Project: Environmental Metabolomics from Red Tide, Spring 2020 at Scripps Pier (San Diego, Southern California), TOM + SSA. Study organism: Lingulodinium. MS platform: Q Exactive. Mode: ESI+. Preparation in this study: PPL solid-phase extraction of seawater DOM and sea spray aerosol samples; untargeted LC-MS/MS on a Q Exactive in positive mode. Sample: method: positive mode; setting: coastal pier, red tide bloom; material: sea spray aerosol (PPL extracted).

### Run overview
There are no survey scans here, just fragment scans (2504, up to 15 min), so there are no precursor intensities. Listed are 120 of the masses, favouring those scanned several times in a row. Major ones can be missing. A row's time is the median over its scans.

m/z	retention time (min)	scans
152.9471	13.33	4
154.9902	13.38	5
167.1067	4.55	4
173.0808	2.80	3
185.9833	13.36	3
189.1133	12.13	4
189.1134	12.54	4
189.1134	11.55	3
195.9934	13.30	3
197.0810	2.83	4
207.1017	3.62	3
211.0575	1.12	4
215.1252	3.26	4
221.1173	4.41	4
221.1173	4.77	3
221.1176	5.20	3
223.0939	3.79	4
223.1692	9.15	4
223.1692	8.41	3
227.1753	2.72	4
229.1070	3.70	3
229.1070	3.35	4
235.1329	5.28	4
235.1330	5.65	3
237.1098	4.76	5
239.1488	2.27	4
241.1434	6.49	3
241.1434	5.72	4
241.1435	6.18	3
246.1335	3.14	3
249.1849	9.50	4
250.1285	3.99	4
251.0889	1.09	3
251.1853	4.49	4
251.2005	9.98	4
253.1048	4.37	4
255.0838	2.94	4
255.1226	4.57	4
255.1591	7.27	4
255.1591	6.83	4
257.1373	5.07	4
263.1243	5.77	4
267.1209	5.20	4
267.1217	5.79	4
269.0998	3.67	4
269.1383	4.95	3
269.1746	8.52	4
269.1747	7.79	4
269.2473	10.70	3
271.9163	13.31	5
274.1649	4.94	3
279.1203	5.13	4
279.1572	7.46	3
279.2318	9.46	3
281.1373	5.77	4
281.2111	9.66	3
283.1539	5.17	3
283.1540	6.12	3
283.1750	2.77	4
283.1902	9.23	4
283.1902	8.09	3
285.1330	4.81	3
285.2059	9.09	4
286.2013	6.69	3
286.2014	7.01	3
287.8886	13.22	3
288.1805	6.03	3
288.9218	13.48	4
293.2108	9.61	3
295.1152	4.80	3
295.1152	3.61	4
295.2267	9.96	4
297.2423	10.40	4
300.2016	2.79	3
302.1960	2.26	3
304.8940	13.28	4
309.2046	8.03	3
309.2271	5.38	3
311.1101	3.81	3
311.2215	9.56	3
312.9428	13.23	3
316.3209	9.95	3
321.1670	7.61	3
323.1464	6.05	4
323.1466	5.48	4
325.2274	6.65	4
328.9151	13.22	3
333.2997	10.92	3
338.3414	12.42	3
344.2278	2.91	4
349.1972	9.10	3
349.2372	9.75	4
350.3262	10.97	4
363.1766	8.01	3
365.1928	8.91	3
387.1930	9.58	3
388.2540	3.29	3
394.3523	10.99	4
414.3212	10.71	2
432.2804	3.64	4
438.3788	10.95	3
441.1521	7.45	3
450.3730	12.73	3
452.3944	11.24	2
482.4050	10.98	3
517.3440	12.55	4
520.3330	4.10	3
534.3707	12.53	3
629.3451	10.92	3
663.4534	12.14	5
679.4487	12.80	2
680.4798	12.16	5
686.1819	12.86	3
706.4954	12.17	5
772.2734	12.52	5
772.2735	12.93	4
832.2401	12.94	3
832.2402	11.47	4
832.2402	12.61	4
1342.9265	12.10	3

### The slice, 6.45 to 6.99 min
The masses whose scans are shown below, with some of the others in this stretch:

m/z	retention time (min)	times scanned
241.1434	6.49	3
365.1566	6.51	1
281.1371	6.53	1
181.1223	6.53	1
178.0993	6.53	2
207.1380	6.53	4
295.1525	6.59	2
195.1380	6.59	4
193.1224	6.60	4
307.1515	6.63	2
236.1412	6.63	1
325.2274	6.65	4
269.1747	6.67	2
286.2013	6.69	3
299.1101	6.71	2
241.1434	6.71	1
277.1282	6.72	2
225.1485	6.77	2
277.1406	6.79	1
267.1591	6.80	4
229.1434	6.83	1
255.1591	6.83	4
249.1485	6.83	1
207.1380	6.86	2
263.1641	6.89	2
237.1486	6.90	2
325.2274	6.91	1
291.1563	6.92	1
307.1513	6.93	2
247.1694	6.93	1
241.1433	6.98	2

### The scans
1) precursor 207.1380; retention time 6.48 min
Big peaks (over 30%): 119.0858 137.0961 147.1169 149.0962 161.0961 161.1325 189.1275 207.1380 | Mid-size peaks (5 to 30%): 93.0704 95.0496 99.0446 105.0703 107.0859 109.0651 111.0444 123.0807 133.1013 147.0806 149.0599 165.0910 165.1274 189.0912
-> Composition C13H19O2+; not identified further. Confidence 1.00.
Fragment ions:
- 207.1380: C13H19O2+ precursor
- 189.1275: C13H17O+ (H2O lost)
- 165.1274: C11H17O+ (C2H2O lost)
- 165.0910: C10H13O2+ (C3H6 lost)
- 161.1325: C12H17+ (CH2O2 lost)
- 161.0961: C11H13O+ (C2H6O lost)
- 149.0599: C9H9O2+ (C4H10 lost)
- 147.1169: C11H15+ (C2H4O2 lost)
- 147.0806: C10H11O+ (C3H8O lost)
- 119.0858: C9H11+ (C4H8O2 lost)
- 111.0444: C6H7O2+ (C7H12 lost)
- 109.0651: C7H9O+ (C6H10O lost)
- 107.0859: C8H11+
- 105.0703: C8H9+
- 99.0446: C5H7O2+
- 95.0496: C6H7O+
- 93.0704: C7H9+

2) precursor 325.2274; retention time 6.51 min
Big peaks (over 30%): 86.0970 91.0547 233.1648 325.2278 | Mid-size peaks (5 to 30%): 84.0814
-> Putatively Denatonium (C21H29N2O, [M]+): c1(C[N+](CC)(CC)CC(=O)Nc2c(C)cccc2C)ccccc1 Stereochemistry is not determined. Class: Carboxylic acids and derivatives.
Fragment ions:
- 325.2278: C21H29N2O+ precursor
- 233.1648: C14H21N2O+ (C7H8 lost)
- 91.0547: C7H7+ benzyl/tropylium
- 86.0970: C5H12N+
- 84.0814: C5H10N+

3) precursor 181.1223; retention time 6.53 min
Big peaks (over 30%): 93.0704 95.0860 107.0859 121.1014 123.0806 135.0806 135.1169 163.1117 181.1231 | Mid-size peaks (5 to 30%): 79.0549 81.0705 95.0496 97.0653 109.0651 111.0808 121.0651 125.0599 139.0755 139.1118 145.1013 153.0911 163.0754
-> Composition C11H17O2+; not identified further. Confidence 1.00.
Fragment ions:
- 181.1231: C11H17O2+ precursor
- 163.1117: C11H15O+ (H2O lost)
- 153.0911: C9H13O2+ (C2H4 lost)
- 145.1013: C11H13+ (2 H2O lost)
- 139.1118: C9H15O+ (C2H2O lost)
- 139.0755: C8H11O2+ (C3H6 lost)
- 135.1169: C10H15+ (CH2O2 lost)
- 125.0599: C7H9O2+ (C4H8 lost)
- 121.0651: C8H9O+ (C3H8O lost)
- 111.0808: C7H11O+ (C4H6O lost)
- 109.0651: C7H9O+ (C4H8O lost)
- 107.0859: C8H11+ (C3H6O2 lost)
- 97.0653: C6H9O+ (C5H8O lost)
- 95.0860: C7H11+ (C4H6O2 lost)
- 95.0496: C6H7O+ (C5H10O lost)
- 93.0704: C7H9+ (C4H8O2 lost)
- 81.0705: C6H9+
- 79.0549: C6H7+

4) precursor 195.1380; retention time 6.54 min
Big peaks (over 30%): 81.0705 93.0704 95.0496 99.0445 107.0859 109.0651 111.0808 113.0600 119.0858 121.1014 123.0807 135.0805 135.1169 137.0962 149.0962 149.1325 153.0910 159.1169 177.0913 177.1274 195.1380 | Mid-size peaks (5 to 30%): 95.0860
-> Composition C12H19O2+; not identified further. Confidence 1.00.
Fragment ions:
- 195.1380: C12H19O2+ precursor
- 177.1274: C12H17O+ (H2O lost)
- 159.1169: C12H15+ (2 H2O lost)
- 153.0910: C9H13O2+ (C3H6 lost)
- 149.1325: C11H17+ (CH2O2 lost)
- 135.1169: C10H15+ (C2H4O2 lost)
- 119.0858: C9H11+ (C3H8O2 lost)
- 113.0600: C6H9O2+ (C6H10 lost)
- 111.0808: C7H11O+ (C5H8O lost)
- 109.0651: C7H9O+ (C5H10O lost)
- 107.0859: C8H11+ (C4H8O2 lost)
- 99.0445: C5H7O2+ (C7H12 lost)
- 95.0860: C7H11+
- 95.0496: C6H7O+
- 93.0704: C7H9+
- 81.0705: C6H9+

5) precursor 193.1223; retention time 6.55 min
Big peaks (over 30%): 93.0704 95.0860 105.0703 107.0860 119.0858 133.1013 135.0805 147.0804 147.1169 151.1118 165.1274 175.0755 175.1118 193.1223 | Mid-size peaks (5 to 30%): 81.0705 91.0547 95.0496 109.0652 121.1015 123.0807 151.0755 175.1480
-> Composition C12H17O2+; not identified further. Confidence 1.00.
Fragment ions:
- 193.1223: C12H17O2+ precursor
- 175.1118: C12H15O+ (H2O lost)
- 165.1274: C11H17O+ (CO lost)
- 151.1118: C10H15O+ (C2H2O lost)
- 151.0755: C9H11O2+ (C3H6 lost)
- 147.1169: C11H15+ (CH2O2 lost)
- 147.0804: C10H11O+ (C2H6O lost)
- 119.0858: C9H11+ (C3H6O2 lost)
- 109.0652: C7H9O+ (C5H8O lost)
- 107.0860: C8H11+ (C4H6O2 lost)
- 105.0703: C8H9+ (C4H8O2 lost)
- 95.0860: C7H11+ (C5H6O2 lost)
- 95.0496: C6H7O+ (C6H10O lost)
- 93.0704: C7H9+
- 91.0547: C7H7+
- 81.0705: C6H9+

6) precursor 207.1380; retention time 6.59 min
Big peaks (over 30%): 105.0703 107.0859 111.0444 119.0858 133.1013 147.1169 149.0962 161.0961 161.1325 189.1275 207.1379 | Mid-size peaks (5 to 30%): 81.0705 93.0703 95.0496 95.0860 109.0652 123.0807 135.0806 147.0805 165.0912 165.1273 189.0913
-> Composition C13H19O2+; not identified further. Confidence 1.00.
Fragment ions:
- 207.1379: C13H19O2+ precursor
- 189.1275: C13H17O+ (H2O lost)
- 165.1273: C11H17O+ (C2H2O lost)
- 165.0912: C10H13O2+ (C3H6 lost)
- 161.1325: C12H17+ (CH2O2 lost)
- 161.0961: C11H13O+ (C2H6O lost)
- 147.1169: C11H15+ (C2H4O2 lost)
- 147.0805: C10H11O+ (C3H8O lost)
- 119.0858: C9H11+ (C4H8O2 lost)
- 111.0444: C6H7O2+ (C7H12 lost)
- 109.0652: C7H9O+ (C6H10O lost)
- 107.0859: C8H11+
- 105.0703: C8H9+
- 95.0860: C7H11+
- 95.0496: C6H7O+
- 93.0703: C7H9+
- 81.0705: C6H9+

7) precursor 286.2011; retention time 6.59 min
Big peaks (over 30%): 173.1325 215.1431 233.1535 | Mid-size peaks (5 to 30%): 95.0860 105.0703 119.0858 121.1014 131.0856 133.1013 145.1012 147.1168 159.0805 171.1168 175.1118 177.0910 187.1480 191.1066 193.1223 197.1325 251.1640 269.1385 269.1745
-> Composition C15H28NO4+; not identified further. Confidence 1.00.
Fragment ions:
- 269.1745: C15H25O4+ (NH3 lost)
- 251.1640: C15H23O3+ (H2O + NH3 lost)
- 233.1535: C15H21O2+ (2 H2O + NH3 lost)
- 215.1431: C15H19O+
- 197.1325: C15H17+
- 193.1223: C12H17O2+
- 191.1066: C12H15O2+
- 187.1480: C14H19+
- 175.1118: C12H15O+
- 173.1325: C13H17+
- 171.1168: C13H15+
- 147.1168: C11H15+
- 145.1012: C11H13+
- 131.0856: C10H11+
- 119.0858: C9H11+
- 105.0703: C8H9+
- 95.0860: C7H11+

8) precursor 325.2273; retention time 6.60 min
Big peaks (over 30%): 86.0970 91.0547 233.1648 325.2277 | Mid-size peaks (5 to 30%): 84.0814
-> Putatively Denatonium (C21H29N2O, [M]+): CC[N+](CC)(CC(=O)Nc1c(C)cccc1C)Cc1ccccc1 No standard was run, so an isomer is possible. Belongs to Carboxylic acids and derivatives.
Fragment ions:
- 325.2277: C21H29N2O+ precursor
- 233.1648: C14H21N2O+ (C7H8 lost)
- 91.0547: C7H7+ benzyl/tropylium
- 86.0970: C5H12N+
- 84.0814: C5H10N+

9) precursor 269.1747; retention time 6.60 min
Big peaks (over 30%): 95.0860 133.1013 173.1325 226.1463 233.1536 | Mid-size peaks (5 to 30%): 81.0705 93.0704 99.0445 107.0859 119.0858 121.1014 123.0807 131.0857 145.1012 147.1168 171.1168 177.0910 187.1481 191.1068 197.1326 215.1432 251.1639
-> Composition C15H25O4+; not identified further. Confidence 1.00.
Fragment ions:
- 251.1639: C15H23O3+ (H2O lost)
- 233.1536: C15H21O2+ (2 H2O lost)
- 215.1432: C15H19O+ (3 H2O lost)
- 197.1326: C15H17+
- 191.1068: C12H15O2+
- 187.1481: C14H19+
- 173.1325: C13H17+
- 171.1168: C13H15+
- 147.1168: C11H15+
- 145.1012: C11H13+
- 131.0857: C10H11+
- 119.0858: C9H11+
- 107.0859: C8H11+
- 99.0445: C5H7O2+
- 95.0860: C7H11+
- 93.0704: C7H9+
- 81.0705: C6H9+

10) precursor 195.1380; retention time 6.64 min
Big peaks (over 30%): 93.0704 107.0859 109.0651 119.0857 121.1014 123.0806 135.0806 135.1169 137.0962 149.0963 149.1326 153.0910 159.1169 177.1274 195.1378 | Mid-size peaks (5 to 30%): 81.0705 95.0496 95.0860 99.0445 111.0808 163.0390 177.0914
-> Composition C12H19O2+; not identified further. Confidence 1.00.
Fragment ions:
- 195.1378: C12H19O2+ precursor
- 177.1274: C12H17O+ (H2O lost)
- 159.1169: C12H15+ (2 H2O lost)
- 153.0910: C9H13O2+ (C3H6 lost)
- 149.1326: C11H17+ (CH2O2 lost)
- 135.1169: C10H15+ (C2H4O2 lost)
- 119.0857: C9H11+ (C3H8O2 lost)
- 111.0808: C7H11O+ (C5H8O lost)
- 109.0651: C7H9O+ (C5H10O lost)
- 107.0859: C8H11+ (C4H8O2 lost)
- 99.0445: C5H7O2+ (C7H12 lost)
- 95.0860: C7H11+
- 95.0496: C6H7O+
- 93.0704: C7H9+
- 81.0705: C6H9+

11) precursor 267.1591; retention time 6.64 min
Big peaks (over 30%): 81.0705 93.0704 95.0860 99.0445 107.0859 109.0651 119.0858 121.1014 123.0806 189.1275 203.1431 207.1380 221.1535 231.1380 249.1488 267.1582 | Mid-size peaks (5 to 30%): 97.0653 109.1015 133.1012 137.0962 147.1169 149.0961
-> Composition C15H23O4+; not identified further. Confidence 1.00. Class: Prenol lipids.
Fragment ions:
- 267.1582: C15H23O4+ precursor
- 249.1488: C15H21O3+ (H2O lost)
- 231.1380: C15H19O2+ (2 H2O lost)
- 221.1535: C14H21O2+ (CH2O2 lost)
- 207.1380: C13H19O2+ (C2H4O2 lost)
- 203.1431: C14H19O+ (CH2O2 + H2O lost)
- 189.1275: C13H17O+ (C2H6O3 lost)
- 147.1169: C11H15+
- 119.0858: C9H11+
- 109.1015: C8H13+
- 109.0651: C7H9O+
- 107.0859: C8H11+
- 99.0445: C5H7O2+
- 97.0653: C6H9O+
- 95.0860: C7H11+
- 93.0704: C7H9+
- 81.0705: C6H9+

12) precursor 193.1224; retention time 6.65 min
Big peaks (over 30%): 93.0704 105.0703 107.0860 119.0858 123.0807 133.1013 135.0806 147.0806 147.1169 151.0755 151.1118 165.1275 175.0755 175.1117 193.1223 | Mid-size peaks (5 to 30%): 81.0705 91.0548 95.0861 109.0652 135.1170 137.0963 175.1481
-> Composition C12H17O2+; not identified further. Confidence 1.00.
Fragment ions:
- 193.1223: C12H17O2+ precursor
- 175.1117: C12H15O+ (H2O lost)
- 165.1275: C11H17O+ (CO lost)
- 151.1118: C10H15O+ (C2H2O lost)
- 151.0755: C9H11O2+ (C3H6 lost)
- 147.1169: C11H15+ (CH2O2 lost)
- 147.0806: C10H11O+ (C2H6O lost)
- 135.1170: C10H15+ (C2H2O2 lost)
- 119.0858: C9H11+ (C3H6O2 lost)
- 109.0652: C7H9O+ (C5H8O lost)
- 107.0860: C8H11+ (C4H6O2 lost)
- 105.0703: C8H9+ (C4H8O2 lost)
- 95.0861: C7H11+ (C5H6O2 lost)
- 93.0704: C7H9+
- 91.0548: C7H7+
- 81.0705: C6H9+
Chance of each structure for C12H18O3 [M+H-H2O]+:
- Jasmonic acid, CCC=CCC1C(=O)CCC1CC(=O)O: 0.14
- something else: 0.86

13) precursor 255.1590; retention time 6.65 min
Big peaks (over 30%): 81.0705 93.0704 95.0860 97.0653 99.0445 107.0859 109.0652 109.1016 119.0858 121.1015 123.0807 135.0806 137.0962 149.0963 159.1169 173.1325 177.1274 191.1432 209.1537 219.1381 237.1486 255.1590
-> Ion C14H23O4+, likely [M+H]+ of C14H22O4; structure open. Confidence 0.77.
Fragment ions:
- 255.1590: C14H23O4+ precursor
- 237.1486: C14H21O3+ (H2O lost)
- 219.1381: C14H19O2+ (2 H2O lost)
- 209.1537: C13H21O2+ (CH2O2 lost)
- 191.1432: C13H19O+ (CH2O2 + H2O lost)
- 177.1274: C12H17O+ (C2H6O3 lost)
- 173.1325: C13H17+
- 159.1169: C12H15+
- 119.0858: C9H11+
- 109.1016: C8H13+
- 109.0652: C7H9O+
- 107.0859: C8H11+
- 99.0445: C5H7O2+
- 97.0653: C6H9O+
- 95.0860: C7H11+
- 93.0704: C7H9+
- 81.0705: C6H9+

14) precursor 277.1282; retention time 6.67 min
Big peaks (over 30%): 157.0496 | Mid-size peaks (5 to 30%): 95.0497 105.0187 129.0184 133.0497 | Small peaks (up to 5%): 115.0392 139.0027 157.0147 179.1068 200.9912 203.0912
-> Neutral formula C12H20O7 ([M+H]+); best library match Triethyl citrate, SMILES CCOC(=O)CC(O)(CC(=O)OCC)C(=O)OCC. Isomers are not excluded. Class: Organic acids and derivatives / Carboxylic acids and derivatives.
Fragment ions:
- 203.0912: C9H15O5+ (C3H6O2 lost)
- 157.0496: C7H9O4+
- 133.0497: C5H9O4+
- 129.0184: C5H5O4+
- 115.0392: C5H7O3+
- 105.0187: C3H5O4+

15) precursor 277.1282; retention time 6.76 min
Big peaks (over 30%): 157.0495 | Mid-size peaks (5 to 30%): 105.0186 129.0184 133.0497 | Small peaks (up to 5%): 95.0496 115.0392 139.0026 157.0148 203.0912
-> Level 2: Triethyl citrate | C12H20O7 | [M+H]+ | CCOC(=O)CC(O)(CC(=O)OCC)C(=O)OCC Isomers are not excluded. Class: Carboxylic acids and derivatives.
Fragment ions:
- 203.0912: C9H15O5+ (C3H6O2 lost)
- 157.0495: C7H9O4+
- 133.0497: C5H9O4+
- 129.0184: C5H5O4+
- 115.0392: C5H7O3+
- 105.0186: C3H5O4+

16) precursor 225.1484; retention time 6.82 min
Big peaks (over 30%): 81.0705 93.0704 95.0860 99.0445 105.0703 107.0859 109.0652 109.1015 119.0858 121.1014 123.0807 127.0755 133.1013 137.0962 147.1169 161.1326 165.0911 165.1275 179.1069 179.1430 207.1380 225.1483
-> Ion C13H21O3+, likely [M+H]+ of C13H20O3; structure open. Confidence 0.84.
Fragment ions:
- 225.1483: C13H21O3+ precursor
- 207.1380: C13H19O2+ (H2O lost)
- 179.1430: C12H19O+ (CH2O2 lost)
- 179.1069: C11H15O2+ (C2H6O lost)
- 165.1275: C11H17O+ (C2H4O2 lost)
- 165.0911: C10H13O2+ (C3H8O lost)
- 161.1326: C12H17+ (CH2O2 + H2O lost)
- 147.1169: C11H15+ (C2H6O3 lost)
- 127.0755: C7H11O2+ (C6H10O lost)
- 119.0858: C9H11+
- 109.1015: C8H13+
- 109.0652: C7H9O+
- 107.0859: C8H11+
- 105.0703: C8H9+
- 99.0445: C5H7O2+
- 95.0860: C7H11+
- 93.0704: C7H9+
- 81.0705: C6H9+

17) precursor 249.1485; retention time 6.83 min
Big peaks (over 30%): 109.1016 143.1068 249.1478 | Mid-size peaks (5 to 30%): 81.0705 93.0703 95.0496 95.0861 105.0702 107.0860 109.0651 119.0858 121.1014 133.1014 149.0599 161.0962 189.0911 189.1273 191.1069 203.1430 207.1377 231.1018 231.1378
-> Composition C15H21O3+; not identified further. Confidence 1.00.
Fragment ions:
- 249.1478: C15H21O3+ precursor
- 231.1378: C15H19O2+ (H2O lost)
- 207.1377: C13H19O2+ (C2H2O lost)
- 203.1430: C14H19O+ (CH2O2 lost)
- 191.1069: C12H15O2+ (C3H6O lost)
- 189.1273: C13H17O+ (C2H4O2 lost)
- 189.0911: C12H13O2+ (C3H8O lost)
- 161.0962: C11H13O+ (C4H8O2 lost)
- 149.0599: C9H9O2+
- 143.1068: C8H15O2+
- 119.0858: C9H11+
- 109.1016: C8H13+
- 109.0651: C7H9O+
- 107.0860: C8H11+
- 105.0702: C8H9+
- 95.0861: C7H11+
- 95.0496: C6H7O+
- 93.0703: C7H9+
- 81.0705: C6H9+

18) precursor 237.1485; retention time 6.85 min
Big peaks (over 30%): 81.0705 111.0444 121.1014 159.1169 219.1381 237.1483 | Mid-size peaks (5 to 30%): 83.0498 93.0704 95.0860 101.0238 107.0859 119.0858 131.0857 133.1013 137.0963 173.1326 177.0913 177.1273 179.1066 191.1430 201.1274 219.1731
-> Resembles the [M+H]+ spectrum of 7-methylidene-10-oxo-4-propan-2-ylundec-5-enoic acid (C=C(C=CC(CCC(=O)O)C(C)C)CCC(C)=O, m/z 253.1798); the precursor differs by -CH4. Likely C14H20O3, observed as [M+H]+. The formula is firmer than the structure.
Fragment ions:
- 237.1483: C14H21O3+ precursor
- 219.1381: C14H19O2+ (H2O lost)
- 201.1274: C14H17O+ (2 H2O lost)
- 179.1066: C11H15O2+ (C3H6O lost)
- 177.1273: C12H17O+ (C2H4O2 lost)
- 173.1326: C13H17+ (CH2O2 + H2O lost)
- 159.1169: C12H15+ (C2H6O3 lost)
- 131.0857: C10H11+
- 119.0858: C9H11+
- 111.0444: C6H7O2+
- 107.0859: C8H11+
- 95.0860: C7H11+
- 93.0704: C7H9+
- 81.0705: C6H9+

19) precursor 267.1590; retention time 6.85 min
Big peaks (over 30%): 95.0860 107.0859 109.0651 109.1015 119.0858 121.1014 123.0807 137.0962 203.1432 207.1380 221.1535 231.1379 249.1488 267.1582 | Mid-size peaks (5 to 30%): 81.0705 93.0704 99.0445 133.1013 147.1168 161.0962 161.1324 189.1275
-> Composition C15H23O4+; not identified further. Confidence 1.00.
Fragment ions:
- 267.1582: C15H23O4+ precursor
- 249.1488: C15H21O3+ (H2O lost)
- 231.1379: C15H19O2+ (2 H2O lost)
- 221.1535: C14H21O2+ (CH2O2 lost)
- 207.1380: C13H19O2+ (C2H4O2 lost)
- 203.1432: C14H19O+ (CH2O2 + H2O lost)
- 189.1275: C13H17O+ (C2H6O3 lost)
- 161.1324: C12H17+
- 161.0962: C11H13O+
- 147.1168: C11H15+
- 119.0858: C9H11+
- 109.1015: C8H13+
- 109.0651: C7H9O+
- 107.0859: C8H11+
- 99.0445: C5H7O2+
- 95.0860: C7H11+
- 93.0704: C7H9+
- 81.0705: C6H9+

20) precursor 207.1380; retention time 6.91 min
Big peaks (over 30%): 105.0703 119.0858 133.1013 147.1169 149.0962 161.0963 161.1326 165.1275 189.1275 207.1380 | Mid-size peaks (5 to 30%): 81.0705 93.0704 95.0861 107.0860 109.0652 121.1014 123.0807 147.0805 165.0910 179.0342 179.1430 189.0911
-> Composition C13H19O2+; not identified further. Confidence 1.00.
Fragment ions:
- 207.1380: C13H19O2+ precursor
- 189.1275: C13H17O+ (H2O lost)
- 179.1430: C12H19O+ (CO lost)
- 165.1275: C11H17O+ (C2H2O lost)
- 165.0910: C10H13O2+ (C3H6 lost)
- 161.1326: C12H17+ (CH2O2 lost)
- 161.0963: C11H13O+ (C2H6O lost)
- 147.1169: C11H15+ (C2H4O2 lost)
- 147.0805: C10H11O+ (C3H8O lost)
- 119.0858: C9H11+ (C4H8O2 lost)
- 109.0652: C7H9O+ (C6H10O lost)
- 107.0860: C8H11+
- 105.0703: C8H9+
- 95.0861: C7H11+
- 93.0704: C7H9+
- 81.0705: C6H9+

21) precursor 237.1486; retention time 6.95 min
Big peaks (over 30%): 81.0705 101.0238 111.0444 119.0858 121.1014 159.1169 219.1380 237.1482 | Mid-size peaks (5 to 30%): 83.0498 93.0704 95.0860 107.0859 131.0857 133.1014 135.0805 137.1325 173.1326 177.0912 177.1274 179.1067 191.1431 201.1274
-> Level 3: related to the [M+H]+ ion of 7-methylidene-10-oxo-4-propan-2-ylundec-5-enoic acid, C=C(C=CC(CCC(=O)O)C(C)C)CCC(C)=O, with -CH4 (-16.0313 Da). Formula C14H20O3, [M+H]+. The scaffold is a hypothesis.
Fragment ions:
- 237.1482: C14H21O3+ precursor
- 219.1380: C14H19O2+ (H2O lost)
- 201.1274: C14H17O+ (2 H2O lost)
- 179.1067: C11H15O2+ (C3H6O lost)
- 177.1274: C12H17O+ (C2H4O2 lost)
- 173.1326: C13H17+ (CH2O2 + H2O lost)
- 159.1169: C12H15+ (C2H6O3 lost)
- 131.0857: C10H11+
- 119.0858: C9H11+
- 111.0444: C6H7O2+
- 107.0859: C8H11+
- 95.0860: C7H11+
- 93.0704: C7H9+
- 81.0705: C6H9+

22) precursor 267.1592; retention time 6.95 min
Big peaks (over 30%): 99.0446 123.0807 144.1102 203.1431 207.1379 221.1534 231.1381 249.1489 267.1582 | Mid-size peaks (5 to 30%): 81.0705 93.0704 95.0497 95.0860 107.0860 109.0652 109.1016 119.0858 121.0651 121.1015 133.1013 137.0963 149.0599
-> Composition C15H23O4+; not identified further. Confidence 1.00. Class: Prenol lipids.
Fragment ions:
- 267.1582: C15H23O4+ precursor
- 249.1489: C15H21O3+ (H2O lost)
- 231.1381: C15H19O2+ (2 H2O lost)
- 221.1534: C14H21O2+ (CH2O2 lost)
- 207.1379: C13H19O2+ (C2H4O2 lost)
- 203.1431: C14H19O+ (CH2O2 + H2O lost)
- 149.0599: C9H9O2+
- 121.0651: C8H9O+
- 119.0858: C9H11+
- 109.1016: C8H13+
- 109.0652: C7H9O+
- 107.0860: C8H11+
- 99.0446: C5H7O2+
- 95.0860: C7H11+
- 95.0497: C6H7O+
- 93.0704: C7H9+
- 81.0705: C6H9+

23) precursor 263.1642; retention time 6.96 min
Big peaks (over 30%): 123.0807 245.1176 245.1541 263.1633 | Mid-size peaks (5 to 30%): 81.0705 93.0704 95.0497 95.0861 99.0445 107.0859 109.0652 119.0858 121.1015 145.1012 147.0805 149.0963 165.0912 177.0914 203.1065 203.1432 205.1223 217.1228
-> Composition C16H23O3+; not identified further. Confidence 0.99.
Fragment ions:
- 263.1633: C16H23O3+ precursor
- 245.1541: C16H21O2+ (H2O lost)
- 217.1228: C14H17O2+ (C2H6O lost)
- 205.1223: C13H17O2+ (C3H6O lost)
- 203.1432: C14H19O+ (C2H4O2 lost)
- 203.1065: C13H15O2+ (C3H8O lost)
- 177.0914: C11H13O2+ (C5H10O lost)
- 165.0912: C10H13O2+ (C6H10O lost)
- 147.0805: C10H11O+
- 145.1012: C11H13+
- 119.0858: C9H11+
- 109.0652: C7H9O+
- 107.0859: C8H11+
- 99.0445: C5H7O2+
- 95.0861: C7H11+
- 95.0497: C6H7O+
- 93.0704: C7H9+
- 81.0705: C6H9+

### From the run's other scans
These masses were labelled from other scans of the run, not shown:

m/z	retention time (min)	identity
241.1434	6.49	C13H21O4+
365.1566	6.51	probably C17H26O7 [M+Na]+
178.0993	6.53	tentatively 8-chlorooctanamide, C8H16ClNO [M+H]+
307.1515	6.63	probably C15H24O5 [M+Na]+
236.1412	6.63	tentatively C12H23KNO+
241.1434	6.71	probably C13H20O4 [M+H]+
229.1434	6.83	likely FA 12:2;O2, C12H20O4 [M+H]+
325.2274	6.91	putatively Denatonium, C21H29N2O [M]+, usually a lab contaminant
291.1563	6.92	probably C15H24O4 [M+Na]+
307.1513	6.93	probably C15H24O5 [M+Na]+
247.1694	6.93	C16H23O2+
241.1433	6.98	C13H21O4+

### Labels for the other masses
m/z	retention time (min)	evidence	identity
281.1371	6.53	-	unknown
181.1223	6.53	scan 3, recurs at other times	C11H17O2+ (perhaps background, or a peak's tail)
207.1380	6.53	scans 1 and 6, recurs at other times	C13H19O2+ (perhaps background, or a peak's tail)
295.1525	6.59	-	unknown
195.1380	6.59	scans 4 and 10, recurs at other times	C12H19O2+ (perhaps background, or a peak's tail)
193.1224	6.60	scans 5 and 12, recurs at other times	C12H17O2+ (perhaps background, or a peak's tail)
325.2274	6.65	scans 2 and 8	putatively Denatonium, C21H29N2O [M]+, usually a lab contaminant
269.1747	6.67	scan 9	C15H25O4+
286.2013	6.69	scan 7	C15H28NO4+
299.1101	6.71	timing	probably [M+Na]+ of the molecule that gives 277.1282 (putatively Triethyl citrate), usually a lab contaminant
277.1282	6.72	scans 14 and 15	putatively Triethyl citrate, C12H20O7 [M+H]+, usually a lab contaminant
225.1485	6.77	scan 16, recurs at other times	probably C13H20O3 [M+H]+ (perhaps background, or a peak's tail)
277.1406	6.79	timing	probably [M+Na]+ of the molecule that gives 255.1591 (C14H22O4)
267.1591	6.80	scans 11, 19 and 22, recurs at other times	C15H23O4+ (perhaps background, or a peak's tail)
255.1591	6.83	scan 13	probably C14H22O4 [M+H]+
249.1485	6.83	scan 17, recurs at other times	C15H21O3+ (perhaps background, or a peak's tail)
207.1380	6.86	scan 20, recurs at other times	C13H19O2+ (perhaps background, or a peak's tail)
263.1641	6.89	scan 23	C16H23O3+
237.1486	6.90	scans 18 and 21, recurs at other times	probably C14H20O3 [M+H]+ (perhaps background, or a peak's tail)

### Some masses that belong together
- At 6.72 min, 2 masses probably come from one molecule, putatively Triethyl citrate (C12H20O7), usually a lab contaminant: 277.1282 [M+H]+ and 299.1101 [M+Na]+.
- At 6.83 min, 2 masses probably come from one molecule, C14H22O4: 255.1591 [M+H]+ and 277.1406 [M+Na]+.